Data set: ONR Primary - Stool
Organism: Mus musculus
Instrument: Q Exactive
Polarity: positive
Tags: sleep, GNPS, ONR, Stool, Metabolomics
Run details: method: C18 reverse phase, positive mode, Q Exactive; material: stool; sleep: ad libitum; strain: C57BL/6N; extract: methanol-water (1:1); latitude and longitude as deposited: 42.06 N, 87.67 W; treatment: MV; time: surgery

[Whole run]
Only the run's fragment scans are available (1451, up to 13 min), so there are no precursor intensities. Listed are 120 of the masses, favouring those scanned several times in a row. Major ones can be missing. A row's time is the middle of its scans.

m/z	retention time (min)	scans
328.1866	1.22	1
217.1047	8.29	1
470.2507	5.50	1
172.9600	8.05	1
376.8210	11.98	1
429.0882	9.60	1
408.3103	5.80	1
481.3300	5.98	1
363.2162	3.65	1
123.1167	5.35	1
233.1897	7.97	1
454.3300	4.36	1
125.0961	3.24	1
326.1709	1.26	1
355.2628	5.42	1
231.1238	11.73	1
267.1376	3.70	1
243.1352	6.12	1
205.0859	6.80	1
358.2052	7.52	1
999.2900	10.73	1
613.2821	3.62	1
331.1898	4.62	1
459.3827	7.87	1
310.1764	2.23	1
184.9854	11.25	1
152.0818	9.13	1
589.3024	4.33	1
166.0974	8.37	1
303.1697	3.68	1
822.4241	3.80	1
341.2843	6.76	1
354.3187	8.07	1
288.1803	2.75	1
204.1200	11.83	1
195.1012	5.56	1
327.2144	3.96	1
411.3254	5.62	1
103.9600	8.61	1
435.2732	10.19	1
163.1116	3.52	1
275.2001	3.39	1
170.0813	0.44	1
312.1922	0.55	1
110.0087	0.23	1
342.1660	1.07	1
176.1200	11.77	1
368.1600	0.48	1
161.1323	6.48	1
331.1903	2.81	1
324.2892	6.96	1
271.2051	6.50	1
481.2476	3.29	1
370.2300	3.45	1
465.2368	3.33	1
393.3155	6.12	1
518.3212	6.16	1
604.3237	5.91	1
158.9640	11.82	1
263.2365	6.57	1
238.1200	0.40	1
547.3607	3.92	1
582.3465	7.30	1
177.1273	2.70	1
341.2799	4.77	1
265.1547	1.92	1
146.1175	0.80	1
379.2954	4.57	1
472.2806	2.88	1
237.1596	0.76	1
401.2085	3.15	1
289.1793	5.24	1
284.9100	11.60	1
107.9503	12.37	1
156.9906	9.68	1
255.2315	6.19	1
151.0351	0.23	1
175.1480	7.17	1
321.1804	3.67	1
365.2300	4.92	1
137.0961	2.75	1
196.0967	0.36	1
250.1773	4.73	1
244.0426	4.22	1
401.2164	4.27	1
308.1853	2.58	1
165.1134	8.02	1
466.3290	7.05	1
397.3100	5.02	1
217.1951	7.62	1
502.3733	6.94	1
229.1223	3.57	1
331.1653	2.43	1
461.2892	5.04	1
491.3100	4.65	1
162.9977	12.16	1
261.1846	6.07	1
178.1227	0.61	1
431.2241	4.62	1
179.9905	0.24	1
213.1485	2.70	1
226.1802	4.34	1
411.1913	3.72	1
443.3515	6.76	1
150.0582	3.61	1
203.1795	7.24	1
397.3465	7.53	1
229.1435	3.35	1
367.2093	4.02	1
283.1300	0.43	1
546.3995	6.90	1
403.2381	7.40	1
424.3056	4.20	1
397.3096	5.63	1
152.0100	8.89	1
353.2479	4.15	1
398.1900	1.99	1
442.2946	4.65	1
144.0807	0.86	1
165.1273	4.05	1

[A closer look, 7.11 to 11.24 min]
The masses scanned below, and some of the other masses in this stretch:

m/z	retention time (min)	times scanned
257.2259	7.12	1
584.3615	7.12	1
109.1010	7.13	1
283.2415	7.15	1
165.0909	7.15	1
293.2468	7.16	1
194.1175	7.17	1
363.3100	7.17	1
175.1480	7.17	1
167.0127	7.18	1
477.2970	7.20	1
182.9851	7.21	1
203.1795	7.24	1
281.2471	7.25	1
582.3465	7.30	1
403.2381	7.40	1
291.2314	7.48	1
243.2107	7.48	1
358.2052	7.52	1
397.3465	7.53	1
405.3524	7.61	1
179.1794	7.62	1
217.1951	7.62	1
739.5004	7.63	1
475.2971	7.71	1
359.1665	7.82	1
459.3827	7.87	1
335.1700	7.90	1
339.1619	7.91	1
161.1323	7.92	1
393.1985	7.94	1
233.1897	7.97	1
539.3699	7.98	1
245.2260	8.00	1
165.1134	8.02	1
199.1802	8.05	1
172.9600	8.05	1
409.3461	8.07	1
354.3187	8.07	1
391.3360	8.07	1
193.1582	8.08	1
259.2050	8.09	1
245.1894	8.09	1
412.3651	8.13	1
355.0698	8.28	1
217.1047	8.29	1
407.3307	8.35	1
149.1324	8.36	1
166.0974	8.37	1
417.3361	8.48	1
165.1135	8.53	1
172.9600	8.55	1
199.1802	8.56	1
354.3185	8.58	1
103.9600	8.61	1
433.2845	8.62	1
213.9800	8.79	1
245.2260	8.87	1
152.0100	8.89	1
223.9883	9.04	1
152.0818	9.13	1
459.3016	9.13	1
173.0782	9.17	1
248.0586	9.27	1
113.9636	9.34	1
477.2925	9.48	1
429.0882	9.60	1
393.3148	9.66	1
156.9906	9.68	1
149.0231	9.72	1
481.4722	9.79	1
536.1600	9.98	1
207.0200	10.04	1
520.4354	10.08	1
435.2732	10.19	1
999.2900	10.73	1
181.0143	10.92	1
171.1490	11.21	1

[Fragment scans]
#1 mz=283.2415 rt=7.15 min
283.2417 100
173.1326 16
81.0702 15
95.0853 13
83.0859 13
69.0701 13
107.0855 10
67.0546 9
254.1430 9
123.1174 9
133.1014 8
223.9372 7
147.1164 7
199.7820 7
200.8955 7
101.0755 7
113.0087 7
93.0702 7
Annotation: Tentative composition C21H31+.
Peak assignments: 67.0546 = C5H7+; 69.0701 = C5H9+; 81.0702 = C6H9+; 83.0859 = C6H11+; 93.0702 = C7H9+ loss of C14H22; 95.0853 = C7H11+ loss of C14H20; 107.0855 = C8H11+ loss of C13H20; 123.1174 = C9H15+ loss of C12H16; 133.1014 = C10H13+ loss of C11H18; 147.1164 = C11H15+ loss of C10H16; 173.1326 = C13H17+ loss of C8H14; 283.2417 = C21H31+ precursor
Ranked candidates for C21H30 [M+H]+: C#CC1(C)CCC2C3CCC4=CCCCC4C3CCC21C: 0.08; CC=C1C=C(C=C(C)C=CC2=C(C)CCCC2(C)C)CC1: 0.07; none of these: 0.85

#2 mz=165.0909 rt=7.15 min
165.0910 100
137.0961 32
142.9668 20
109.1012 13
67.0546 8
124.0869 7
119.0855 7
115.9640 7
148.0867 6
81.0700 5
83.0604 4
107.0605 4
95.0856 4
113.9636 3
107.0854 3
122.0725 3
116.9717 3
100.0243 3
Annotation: Tentatively Duroquinone, CC1=C(C)C(=O)C(C)=C(C)C1=O (C10H12O2, [M+H]+).
Peak assignments: 67.0546 = C5H7+ loss of C5H6O2; 81.0700 = C6H9+ loss of C4H4O2; 95.0856 = C7H11+ loss of C3H2O2; 107.0854 = C8H11+ loss of C2H2O2; 109.1012 = C8H13+ loss of C2O2; 119.0855 = C9H11+ loss of CH2O2; 137.0961 = C9H13O+ loss of CO; 165.0910 = C10H13O2+ precursor
Ranked candidates for C10H12O2 [M+H]+: Duroquinone, CC1=C(C)C(=O)C(C)=C(C)C1=O: 0.61; CC1=C2CCC(C)C=C2OC1=O: 0.04; none of these: 0.35

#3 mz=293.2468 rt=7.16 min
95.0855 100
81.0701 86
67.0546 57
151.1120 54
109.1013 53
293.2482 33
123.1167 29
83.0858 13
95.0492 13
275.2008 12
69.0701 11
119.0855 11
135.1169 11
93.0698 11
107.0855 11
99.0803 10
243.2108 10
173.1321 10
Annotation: A weak lead: FA 18:3 methyl ester, C19H32O2, [M+H]+.
Peak assignments: 67.0546 = C5H7+; 69.0701 = C5H9+; 81.0701 = C6H9+; 83.0858 = C6H11+; 93.0698 = C7H9+; 95.0492 = C6H7O+ loss of C13H26O; 95.0855 = C7H11+ loss of C12H22O2; 99.0803 = C6H11O+ loss of C13H22O; 107.0855 = C8H11+ loss of C11H22O2; 109.1013 = C8H13+ loss of C11H20O2; 119.0855 = C9H11+ loss of C10H22O2; 123.1167 = C9H15+ loss of C10H18O2; 135.1169 = C10H15+ loss of C9H18O2; 151.1120 = C10H15O+ loss of C9H18O; 243.2108 = C18H27+; 293.2482 = C19H33O2+ precursor

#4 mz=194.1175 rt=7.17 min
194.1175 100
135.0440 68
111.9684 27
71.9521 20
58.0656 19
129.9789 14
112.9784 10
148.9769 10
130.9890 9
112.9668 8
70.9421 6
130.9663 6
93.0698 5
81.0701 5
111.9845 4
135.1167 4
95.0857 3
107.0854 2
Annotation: Tentatively (4-carboxyphenyl)methyl-trimethylazanium, C[N+](C)(C)Cc1ccc(C(=O)O)cc1 (C11H16NO2, [M]+).

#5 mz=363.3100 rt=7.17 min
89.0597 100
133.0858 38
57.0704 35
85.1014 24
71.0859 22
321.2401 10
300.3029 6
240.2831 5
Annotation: Likely 3,6,9,12-Tetraoxatetracosan-1-ol, CCCCCCCCCCCCOCCOCCOCCOCCO or a close isomer (C20H42O5, [M+H]+). Likely class: Organooxygen compounds.
Peak assignments: 57.0704 = C4H9+; 71.0859 = C5H11+; 85.1014 = C6H13+

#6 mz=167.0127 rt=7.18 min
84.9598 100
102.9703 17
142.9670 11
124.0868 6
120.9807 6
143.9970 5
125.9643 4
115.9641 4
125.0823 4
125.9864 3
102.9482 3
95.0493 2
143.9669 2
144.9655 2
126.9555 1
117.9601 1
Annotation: Likely inorganic or metal-containing ion.

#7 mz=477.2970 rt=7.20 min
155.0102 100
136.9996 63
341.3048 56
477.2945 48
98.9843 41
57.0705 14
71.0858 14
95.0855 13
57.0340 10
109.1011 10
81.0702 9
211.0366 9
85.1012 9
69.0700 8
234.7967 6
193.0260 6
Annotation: Tentative composition C24H46O7P+. Another ion of the same compound would help confirm this.
Peak assignments: 57.0340 = C3H5O+; 57.0705 = C4H9+; 69.0700 = C5H9+; 71.0858 = C5H11+; 81.0702 = C6H9+; 85.1012 = C6H13+; 95.0855 = C7H11+; 98.9843 = H4O4P+; 109.1011 = C8H13+; 136.9996 = C3H6O4P+; 155.0102 = C3H8O5P+; 193.0260 = C6H10O5P+; 211.0366 = C6H12O6P+; 341.3048 = C21H41O3+ loss of C3H5O4P; 477.2945 = C24H46O7P+ precursor

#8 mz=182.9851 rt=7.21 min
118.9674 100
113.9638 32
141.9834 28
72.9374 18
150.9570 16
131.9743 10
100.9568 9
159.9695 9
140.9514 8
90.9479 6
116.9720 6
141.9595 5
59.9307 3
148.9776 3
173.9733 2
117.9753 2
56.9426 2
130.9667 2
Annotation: Likely inorganic or metal-containing ion.

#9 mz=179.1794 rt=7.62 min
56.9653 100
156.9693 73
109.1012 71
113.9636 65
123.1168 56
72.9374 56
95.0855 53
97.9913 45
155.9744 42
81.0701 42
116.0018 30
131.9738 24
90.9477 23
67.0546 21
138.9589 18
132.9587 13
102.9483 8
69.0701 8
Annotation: The ion is C13H23+. A better scan would help confirm this. Some main peaks are unassigned, so the spectrum may be mixed.

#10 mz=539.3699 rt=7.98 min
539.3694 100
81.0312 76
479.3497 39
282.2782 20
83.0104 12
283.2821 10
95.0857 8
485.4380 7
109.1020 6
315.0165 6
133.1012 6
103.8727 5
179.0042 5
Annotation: Tentative composition C32H52NaO5+.
Peak assignments: 81.0312 = C3H6NaO+; 83.0104 = C2H4NaO2+; 95.0857 = C7H11+; 109.1020 = C8H13+; 133.1012 = C10H13+; 479.3497 = C30H48NaO3+ loss of C2H4O2; 539.3694 = C32H52NaO5+ precursor

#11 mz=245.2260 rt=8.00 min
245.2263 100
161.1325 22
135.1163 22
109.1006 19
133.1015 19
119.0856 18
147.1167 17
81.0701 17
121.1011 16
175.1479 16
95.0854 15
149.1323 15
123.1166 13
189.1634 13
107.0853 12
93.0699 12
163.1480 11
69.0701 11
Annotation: The ion is C18H29+.
Peak assignments: 69.0701 = C5H9+ loss of C13H20; 81.0701 = C6H9+ loss of C12H20; 93.0699 = C7H9+ loss of C11H20; 95.0854 = C7H11+ loss of C11H18; 107.0853 = C8H11+ loss of C10H18; 109.1006 = C8H13+ loss of C10H16; 119.0856 = C9H11+ loss of C9H18; 121.1011 = C9H13+ loss of C9H16; 123.1166 = C9H15+ loss of C9H14; 133.1015 = C10H13+ loss of C8H16; 135.1163 = C10H15+ loss of C8H14; 147.1167 = C11H15+ loss of C7H14; 149.1323 = C11H17+ loss of C7H12; 161.1325 = C12H17+ loss of C6H12; 163.1480 = C12H19+ loss of C6H10; 175.1479 = C13H19+ loss of C5H10; 189.1634 = C14H21+ loss of C4H8; 245.2263 = C18H29+ precursor

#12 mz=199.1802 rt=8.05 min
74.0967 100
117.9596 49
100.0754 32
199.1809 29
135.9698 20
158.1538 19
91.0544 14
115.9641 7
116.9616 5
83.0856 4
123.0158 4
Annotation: Ion C11H23N2O+, likely [M+H]+ of C11H22N2O; structure open. Likely class: Organic carbonic acids and derivatives.
Peak assignments: 74.0967 = C4H12N+ loss of C7H11NO; 83.0856 = C6H11+ loss of C5H12N2O; 91.0544 = C7H7+; 100.0754 = C5H10NO+ loss of C6H13N; 158.1538 = C9H20NO+ loss of C2H3N; 199.1809 = C11H23N2O+ precursor
Ranked candidates for C11H22N2O [M+H]+: 3-cyclohexyl-1,1-diethylurea, CCN(CC)C(=O)NC1CCCCC1: 0.38; none of these: 0.62

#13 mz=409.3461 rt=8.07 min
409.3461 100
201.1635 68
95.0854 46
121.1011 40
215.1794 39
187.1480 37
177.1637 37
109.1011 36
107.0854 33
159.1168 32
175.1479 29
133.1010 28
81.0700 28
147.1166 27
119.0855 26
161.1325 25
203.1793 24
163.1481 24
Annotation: The ion is C29H45O+.
Peak assignments: 81.0700 = C6H9+; 95.0854 = C7H11+; 107.0854 = C8H11+; 109.1011 = C8H13+; 119.0855 = C9H11+; 121.1011 = C9H13+; 133.1010 = C10H13+; 147.1166 = C11H15+; 159.1168 = C12H15+; 161.1325 = C12H17+; 163.1481 = C12H19+; 175.1479 = C13H19+; 177.1637 = C13H21+; 187.1480 = C14H19+; 201.1635 = C15H21+; 203.1793 = C15H23+; 215.1794 = C16H23+ loss of C13H22O; 409.3461 = C29H45O+ precursor

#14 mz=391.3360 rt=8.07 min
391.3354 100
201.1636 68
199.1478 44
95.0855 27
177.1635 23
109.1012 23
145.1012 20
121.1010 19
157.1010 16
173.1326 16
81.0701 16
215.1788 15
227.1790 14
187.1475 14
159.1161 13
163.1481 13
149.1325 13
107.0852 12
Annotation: The ion is C29H43+. Another ion of the same compound would help confirm this.
Peak assignments: 81.0701 = C6H9+; 95.0855 = C7H11+; 107.0852 = C8H11+; 109.1012 = C8H13+; 121.1010 = C9H13+; 145.1012 = C11H13+; 149.1325 = C11H17+; 157.1010 = C12H13+; 159.1161 = C12H15+; 163.1481 = C12H19+; 173.1326 = C13H17+; 177.1635 = C13H21+; 187.1475 = C14H19+; 199.1478 = C15H19+ loss of C14H24; 201.1636 = C15H21+ loss of C14H22; 215.1788 = C16H23+ loss of C13H20; 227.1790 = C17H23+ loss of C12H20; 391.3354 = C29H43+ precursor

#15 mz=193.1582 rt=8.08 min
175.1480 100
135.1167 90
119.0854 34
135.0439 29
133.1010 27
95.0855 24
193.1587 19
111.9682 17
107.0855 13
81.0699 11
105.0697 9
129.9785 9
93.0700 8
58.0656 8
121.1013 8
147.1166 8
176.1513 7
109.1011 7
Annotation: The ion is C13H21O+. Likely class: Prenol lipids.
Peak assignments: 81.0699 = C6H9+ loss of C7H12O; 93.0700 = C7H9+ loss of C6H12O; 95.0855 = C7H11+ loss of C6H10O; 105.0697 = C8H9+ loss of C5H12O; 107.0855 = C8H11+ loss of C5H10O; 109.1011 = C8H13+ loss of C5H8O; 119.0854 = C9H11+ loss of C4H10O; 121.1013 = C9H13+ loss of C4H8O; 133.1010 = C10H13+ loss of C3H8O; 135.1167 = C10H15+ loss of C3H6O; 147.1166 = C11H15+ loss of C2H6O; 175.1480 = C13H19+ loss of H2O; 193.1587 = C13H21O+ precursor
Ranked candidates: Ionone, CC(=O)C=CC1C(C)=CCCC1(C)C as [M+H]+: 0.16; 4-(6,6-dimethyl-2-bicyclo[3.1.1]hept-2-enyl)butan-2-one, CC(=O)CCC1=CCC2CC1C2(C)C as [M+H]+: 0.03; C=C1CCC(O)C(C)(C)C1CCC(C)=O as [M+H-H2O]+: 0.03; none of these: 0.78

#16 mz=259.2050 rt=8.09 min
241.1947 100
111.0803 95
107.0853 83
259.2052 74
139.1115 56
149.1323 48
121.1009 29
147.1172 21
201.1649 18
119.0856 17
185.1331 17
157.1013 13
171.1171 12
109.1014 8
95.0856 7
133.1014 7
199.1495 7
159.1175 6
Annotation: The ion is C18H27O+.
Peak assignments: 95.0856 = C7H11+ loss of C11H16O; 107.0853 = C8H11+ loss of C10H16O; 109.1014 = C8H13+ loss of C10H14O; 111.0803 = C7H11O+ loss of C11H16; 119.0856 = C9H11+ loss of C9H16O; 121.1009 = C9H13+ loss of C9H14O; 133.1014 = C10H13+ loss of C8H14O; 139.1115 = C9H15O+ loss of C9H12; 147.1172 = C11H15+ loss of C7H12O; 149.1323 = C11H17+ loss of C7H10O; 157.1013 = C12H13+ loss of C6H14O; 159.1175 = C12H15+ loss of C6H12O; 171.1171 = C13H15+ loss of C5H12O; 185.1331 = C14H17+ loss of C4H10O; 241.1947 = C18H25+ loss of H2O; 259.2052 = C18H27O+ precursor

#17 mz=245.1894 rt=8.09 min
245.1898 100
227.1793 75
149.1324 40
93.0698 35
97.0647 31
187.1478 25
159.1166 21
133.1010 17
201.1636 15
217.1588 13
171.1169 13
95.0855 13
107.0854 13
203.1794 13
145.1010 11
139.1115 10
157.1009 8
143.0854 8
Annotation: The ion is C17H25O+.
Peak assignments: 93.0698 = C7H9+ loss of C10H16O; 95.0855 = C7H11+ loss of C10H14O; 97.0647 = C6H9O+ loss of C11H16; 107.0854 = C8H11+ loss of C9H14O; 133.1010 = C10H13+ loss of C7H12O; 139.1115 = C9H15O+ loss of C8H10; 143.0854 = C11H11+ loss of C6H14O; 145.1010 = C11H13+ loss of C6H12O; 149.1324 = C11H17+ loss of C6H8O; 157.1009 = C12H13+ loss of C5H12O; 159.1166 = C12H15+ loss of C5H10O; 171.1169 = C13H15+ loss of C4H10O; 187.1478 = C14H19+ loss of C3H6O; 201.1636 = C15H21+ loss of C2H4O; 203.1794 = C15H23+ loss of C2H2O; 217.1588 = C15H21O+ loss of C2H4; 227.1793 = C17H23+ loss of H2O; 245.1898 = C17H25O+ precursor

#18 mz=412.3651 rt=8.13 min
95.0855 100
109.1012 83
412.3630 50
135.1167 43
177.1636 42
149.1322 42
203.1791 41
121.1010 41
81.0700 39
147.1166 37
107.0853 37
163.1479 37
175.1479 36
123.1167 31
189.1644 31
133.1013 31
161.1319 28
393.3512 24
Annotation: The ion is C29H47O+. What was isolated is the M+1 isotope of that ion.

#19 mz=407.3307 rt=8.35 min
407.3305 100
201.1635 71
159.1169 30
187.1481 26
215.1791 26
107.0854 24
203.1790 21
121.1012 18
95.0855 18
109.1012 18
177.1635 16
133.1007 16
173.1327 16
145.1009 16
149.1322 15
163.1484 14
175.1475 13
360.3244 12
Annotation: The ion is C29H43O+.
Peak assignments: 95.0855 = C7H11+; 107.0854 = C8H11+; 109.1012 = C8H13+; 121.1012 = C9H13+; 133.1007 = C10H13+; 145.1009 = C11H13+; 149.1322 = C11H17+; 159.1169 = C12H15+; 163.1484 = C12H19+; 173.1327 = C13H17+; 175.1475 = C13H19+; 177.1635 = C13H21+; 187.1481 = C14H19+; 201.1635 = C15H21+; 203.1790 = C15H23+; 215.1791 = C16H23+ loss of C13H20O; 407.3305 = C29H43O+ precursor

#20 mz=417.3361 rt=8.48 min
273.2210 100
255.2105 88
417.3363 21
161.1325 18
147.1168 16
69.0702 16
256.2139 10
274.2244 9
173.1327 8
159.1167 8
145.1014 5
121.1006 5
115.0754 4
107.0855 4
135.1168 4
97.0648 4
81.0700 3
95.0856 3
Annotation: [M+H]+, C27H44O3, CC1CCC2(OC1)OC1CC3C4CCC5CC(O)CCC5(C)C4CCC3(C)C1C2C, Tigogenin [level 2]. Compound class: Lipids and lipid-like molecules > Prenol lipids.
Peak assignments: 69.0702 = C5H9+; 81.0700 = C6H9+; 95.0856 = C7H11+; 97.0648 = C6H9O+; 115.0754 = C6H11O2+; 121.1006 = C9H13+; 135.1168 = C10H15+; 145.1014 = C11H13+; 147.1168 = C11H15+; 159.1167 = C12H15+; 161.1325 = C12H17+; 173.1327 = C13H17+; 255.2105 = C19H27+ loss of C8H18O3; 273.2210 = C19H29O+ loss of C8H16O2; 417.3363 = C27H45O3+ precursor

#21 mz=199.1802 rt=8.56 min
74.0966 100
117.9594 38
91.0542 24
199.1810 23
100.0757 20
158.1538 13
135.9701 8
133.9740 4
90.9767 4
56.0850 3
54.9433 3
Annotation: Ion C11H23N2O+, likely [M+H]+ of C11H22N2O; structure open. Likely class: Organic carbonic acids and derivatives.
Peak assignments: 74.0966 = C4H12N+ loss of C7H11NO; 91.0542 = C7H7+; 100.0757 = C5H10NO+ loss of C6H13N; 158.1538 = C9H20NO+ loss of C2H3N; 199.1810 = C11H23N2O+ precursor
Ranked candidates for C11H22N2O [M+H]+: 3-cyclohexyl-1,1-diethylurea, CCN(CC)C(=O)NC1CCCCC1: 0.38; none of these: 0.62

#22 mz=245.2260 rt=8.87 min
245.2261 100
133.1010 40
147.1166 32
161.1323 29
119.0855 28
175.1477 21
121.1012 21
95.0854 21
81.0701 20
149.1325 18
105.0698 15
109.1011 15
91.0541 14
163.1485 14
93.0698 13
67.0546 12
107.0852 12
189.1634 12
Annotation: The ion is C18H29+.
Peak assignments: 67.0546 = C5H7+ loss of C13H22; 81.0701 = C6H9+ loss of C12H20; 91.0541 = C7H7+ loss of C11H22; 93.0698 = C7H9+ loss of C11H20; 95.0854 = C7H11+ loss of C11H18; 105.0698 = C8H9+ loss of C10H20; 107.0852 = C8H11+ loss of C10H18; 109.1011 = C8H13+ loss of C10H16; 119.0855 = C9H11+ loss of C9H18; 121.1012 = C9H13+ loss of C9H16; 133.1010 = C10H13+ loss of C8H16; 147.1166 = C11H15+ loss of C7H14; 149.1325 = C11H17+ loss of C7H12; 161.1323 = C12H17+ loss of C6H12; 163.1485 = C12H19+ loss of C6H10; 175.1477 = C13H19+ loss of C5H10; 189.1634 = C14H21+ loss of C4H8; 245.2261 = C18H29+ precursor

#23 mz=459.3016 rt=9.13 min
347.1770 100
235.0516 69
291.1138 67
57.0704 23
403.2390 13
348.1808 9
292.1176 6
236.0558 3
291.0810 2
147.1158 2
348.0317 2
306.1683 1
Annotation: Ion C28H44O3P+, likely [M+H]+ of C28H43O3P; structure open. Likely class: Benzene and substituted derivatives.
Peak assignments: 57.0704 = C4H9+; 235.0516 = C12H12O3P+; 291.1138 = C16H20O3P+ loss of C12H24; 347.1770 = C20H28O3P+ loss of C8H16; 403.2390 = C24H36O3P+ loss of C4H8
Ranked candidates for C28H43O3P [M+H]+: bis(2,4-ditert-butylphenyl) hydrogen phosphite, CC(C)(C)c1ccc(OP(O)Oc2ccc(C(C)(C)C)cc2C(C)(C)C)c(C(C)(C)C)c1: 0.49; bis(3,5-ditert-butylphenyl) hydrogen phosphite, CC(C)(C)c1cc(OP(O)Oc2cc(C(C)(C)C)cc(C(C)(C)C)c2)cc(C(C)(C)C)c1: 0.03; bis(3,4-ditert-butylphenyl) hydrogen phosphite, CC(C)(C)c1ccc(OP(O)Oc2ccc(C(C)(C)C)c(C(C)(C)C)c2)cc1C(C)(C)C: 0.03; none of these: 0.45

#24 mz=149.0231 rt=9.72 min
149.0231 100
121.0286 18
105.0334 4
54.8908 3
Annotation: The ion is C8H5O3+.
Peak assignments: 105.0334 = C7H5O+ loss of CO2; 121.0286 = C7H5O2+ loss of CO; 149.0231 = C8H5O3+ precursor

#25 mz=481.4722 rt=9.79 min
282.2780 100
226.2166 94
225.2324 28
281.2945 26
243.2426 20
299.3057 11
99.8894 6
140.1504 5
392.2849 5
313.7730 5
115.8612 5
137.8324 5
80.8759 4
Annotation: Ion C30H61N2O2+, likely [M+H]+ of C30H60N2O2; structure open.
Peak assignments: 225.2324 = C14H29N2+; 226.2166 = C14H28NO+; 243.2426 = C14H31N2O+; 281.2945 = C18H37N2+; 282.2780 = C18H36NO+ loss of C12H25NO; 299.3057 = C18H39N2O+ loss of C12H22O
Ranked candidates for C30H60N2O2 [M+H]+: CCCCCCCCCCCCCCCC(=O)NCCNC(=O)CCCCCCCCCCC (in silico): 0.18; none of these: 0.82

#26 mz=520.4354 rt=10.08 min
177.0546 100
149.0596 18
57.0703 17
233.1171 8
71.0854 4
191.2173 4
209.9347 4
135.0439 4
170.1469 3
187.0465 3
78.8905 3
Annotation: Ion C32H58NO4+, likely [M+NH4]+ of C32H54O4; structure open.
Peak assignments: 57.0703 = C4H9+; 149.0596 = C9H9O2+; 177.0546 = C10H9O3+; 233.1171 = C14H17O3+

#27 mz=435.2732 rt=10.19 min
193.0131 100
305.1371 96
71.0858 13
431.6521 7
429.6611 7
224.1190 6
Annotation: Ion C25H39O6+, likely [M+H]+ of C25H38O6; structure open. Likely class: Benzene and substituted derivatives.
Peak assignments: 71.0858 = C5H11+; 193.0131 = C9H5O5+; 305.1371 = C17H21O5+ loss of C8H18O
Ranked candidates for C25H38O6 [M+H]+: 2,5-bis(2-ethylhexoxycarbonyl)benzoic acid, CCCCC(CC)COC(=O)c1ccc(C(=O)OCC(CC)CCCC)c(C(=O)O)c1: 0.10; 2,4-Di-(2-ethylhexyl) trimellitate, CCCCC(CC)COC(=O)c1ccc(C(=O)O)c(C(=O)OCC(CC)CCCC)c1: 0.06; 3,4-bis(2-ethylhexoxycarbonyl)benzoic acid, CCCCC(CC)COC(=O)c1ccc(C(=O)O)cc1C(=O)OCC(CC)CCCC: 0.06; 2,5-bis(octoxycarbonyl)benzoic acid, CCCCCCCCOC(=O)c1ccc(C(=O)OCCCCCCCC)c(C(=O)O)c1: 0.04; none of these: 0.74

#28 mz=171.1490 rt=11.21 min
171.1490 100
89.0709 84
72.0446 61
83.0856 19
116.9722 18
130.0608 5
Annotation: Ion C9H19N2O+, likely [M+H]+ of C9H18N2O; structure open.
Peak assignments: 72.0446 = C3H6NO+ loss of C6H13N; 83.0856 = C6H11+ loss of C3H8N2O; 89.0709 = C3H9N2O+ loss of C6H10; 171.1490 = C9H19N2O+ precursor
Ranked candidates for C9H18N2O [M+H]+: 3-Cyclohexyl-1,1-dimethylurea, CN(C)C(=O)NC1CCCCC1: 0.28; 3-(cyclohexylamino)propanamide, NC(=O)CCNC1CCCCC1: 0.04; none of these: 0.68

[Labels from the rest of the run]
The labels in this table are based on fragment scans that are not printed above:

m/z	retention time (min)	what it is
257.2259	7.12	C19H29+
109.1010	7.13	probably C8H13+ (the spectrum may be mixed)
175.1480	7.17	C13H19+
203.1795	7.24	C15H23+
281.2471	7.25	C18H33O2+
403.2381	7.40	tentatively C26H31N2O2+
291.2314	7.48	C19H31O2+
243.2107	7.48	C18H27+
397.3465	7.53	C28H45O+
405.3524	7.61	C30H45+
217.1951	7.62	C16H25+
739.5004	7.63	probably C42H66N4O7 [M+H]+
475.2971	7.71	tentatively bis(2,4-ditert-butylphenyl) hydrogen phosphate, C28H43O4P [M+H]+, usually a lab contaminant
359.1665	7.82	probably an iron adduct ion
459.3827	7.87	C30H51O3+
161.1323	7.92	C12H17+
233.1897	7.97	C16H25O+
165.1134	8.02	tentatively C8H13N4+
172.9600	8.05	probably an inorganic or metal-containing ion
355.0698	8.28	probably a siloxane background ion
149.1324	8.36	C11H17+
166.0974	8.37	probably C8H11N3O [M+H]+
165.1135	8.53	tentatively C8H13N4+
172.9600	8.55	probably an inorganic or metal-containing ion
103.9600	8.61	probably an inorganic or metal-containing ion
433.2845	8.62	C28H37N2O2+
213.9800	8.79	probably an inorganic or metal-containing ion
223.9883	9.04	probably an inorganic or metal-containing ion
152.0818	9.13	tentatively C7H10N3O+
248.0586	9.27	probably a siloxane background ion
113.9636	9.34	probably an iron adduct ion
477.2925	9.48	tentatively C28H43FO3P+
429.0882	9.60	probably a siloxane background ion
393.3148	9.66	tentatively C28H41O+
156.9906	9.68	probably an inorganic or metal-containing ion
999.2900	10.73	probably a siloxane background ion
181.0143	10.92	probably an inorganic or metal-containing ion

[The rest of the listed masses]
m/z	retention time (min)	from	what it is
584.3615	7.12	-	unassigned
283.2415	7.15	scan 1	tentatively C21H31+
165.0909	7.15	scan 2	tentatively Duroquinone, C10H12O2 [M+H]+
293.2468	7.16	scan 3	tentatively FA 18:3 methyl ester, C19H32O2 [M+H]+
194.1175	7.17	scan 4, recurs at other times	tentatively (4-carboxyphenyl)methyl-trimethylazanium, C11H16NO2 [M]+, usually a lab contaminant (perhaps background, or a peak's tail)
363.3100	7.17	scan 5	likely 3,6,9,12-Tetraoxatetracosan-1-ol or an isomer, C20H42O5 [M+H]+, usually a lab contaminant
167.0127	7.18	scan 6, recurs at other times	probably an inorganic or metal-containing ion (perhaps background, or a peak's tail)
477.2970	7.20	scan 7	tentatively C24H46O7P+
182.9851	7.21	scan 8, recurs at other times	probably an inorganic or metal-containing ion (perhaps background, or a peak's tail)
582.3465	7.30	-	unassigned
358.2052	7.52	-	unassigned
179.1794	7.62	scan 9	probably C13H23+ (the spectrum may be mixed)
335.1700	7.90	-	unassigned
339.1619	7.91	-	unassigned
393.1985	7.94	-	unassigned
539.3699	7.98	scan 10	tentatively C32H52NaO5+
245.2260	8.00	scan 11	C18H29+
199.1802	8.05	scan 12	probably C11H22N2O [M+H]+
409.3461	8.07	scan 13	C29H45O+
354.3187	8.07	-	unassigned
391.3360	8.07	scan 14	probably C29H43+
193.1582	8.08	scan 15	C13H21O+
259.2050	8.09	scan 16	C18H27O+
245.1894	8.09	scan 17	C17H25O+
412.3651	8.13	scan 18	perhaps an isotope peak of C29H47O+
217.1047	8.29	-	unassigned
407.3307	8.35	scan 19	C29H43O+
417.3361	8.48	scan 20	putatively Tigogenin, C27H44O3 [M+H]+
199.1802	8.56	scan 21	probably C11H22N2O [M+H]+
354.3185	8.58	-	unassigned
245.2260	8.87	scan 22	C18H29+
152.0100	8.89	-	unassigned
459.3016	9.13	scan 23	probably C28H43O3P [M+H]+
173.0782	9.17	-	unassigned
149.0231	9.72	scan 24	C8H5O3+
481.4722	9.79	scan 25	probably C30H60N2O2 [M+H]+
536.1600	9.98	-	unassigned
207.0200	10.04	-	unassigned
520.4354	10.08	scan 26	probably C32H54O4 [M+NH4]+
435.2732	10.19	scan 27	probably C25H38O6 [M+H]+
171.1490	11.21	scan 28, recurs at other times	probably C9H18N2O [M+H]+ (perhaps background, or a peak's tail)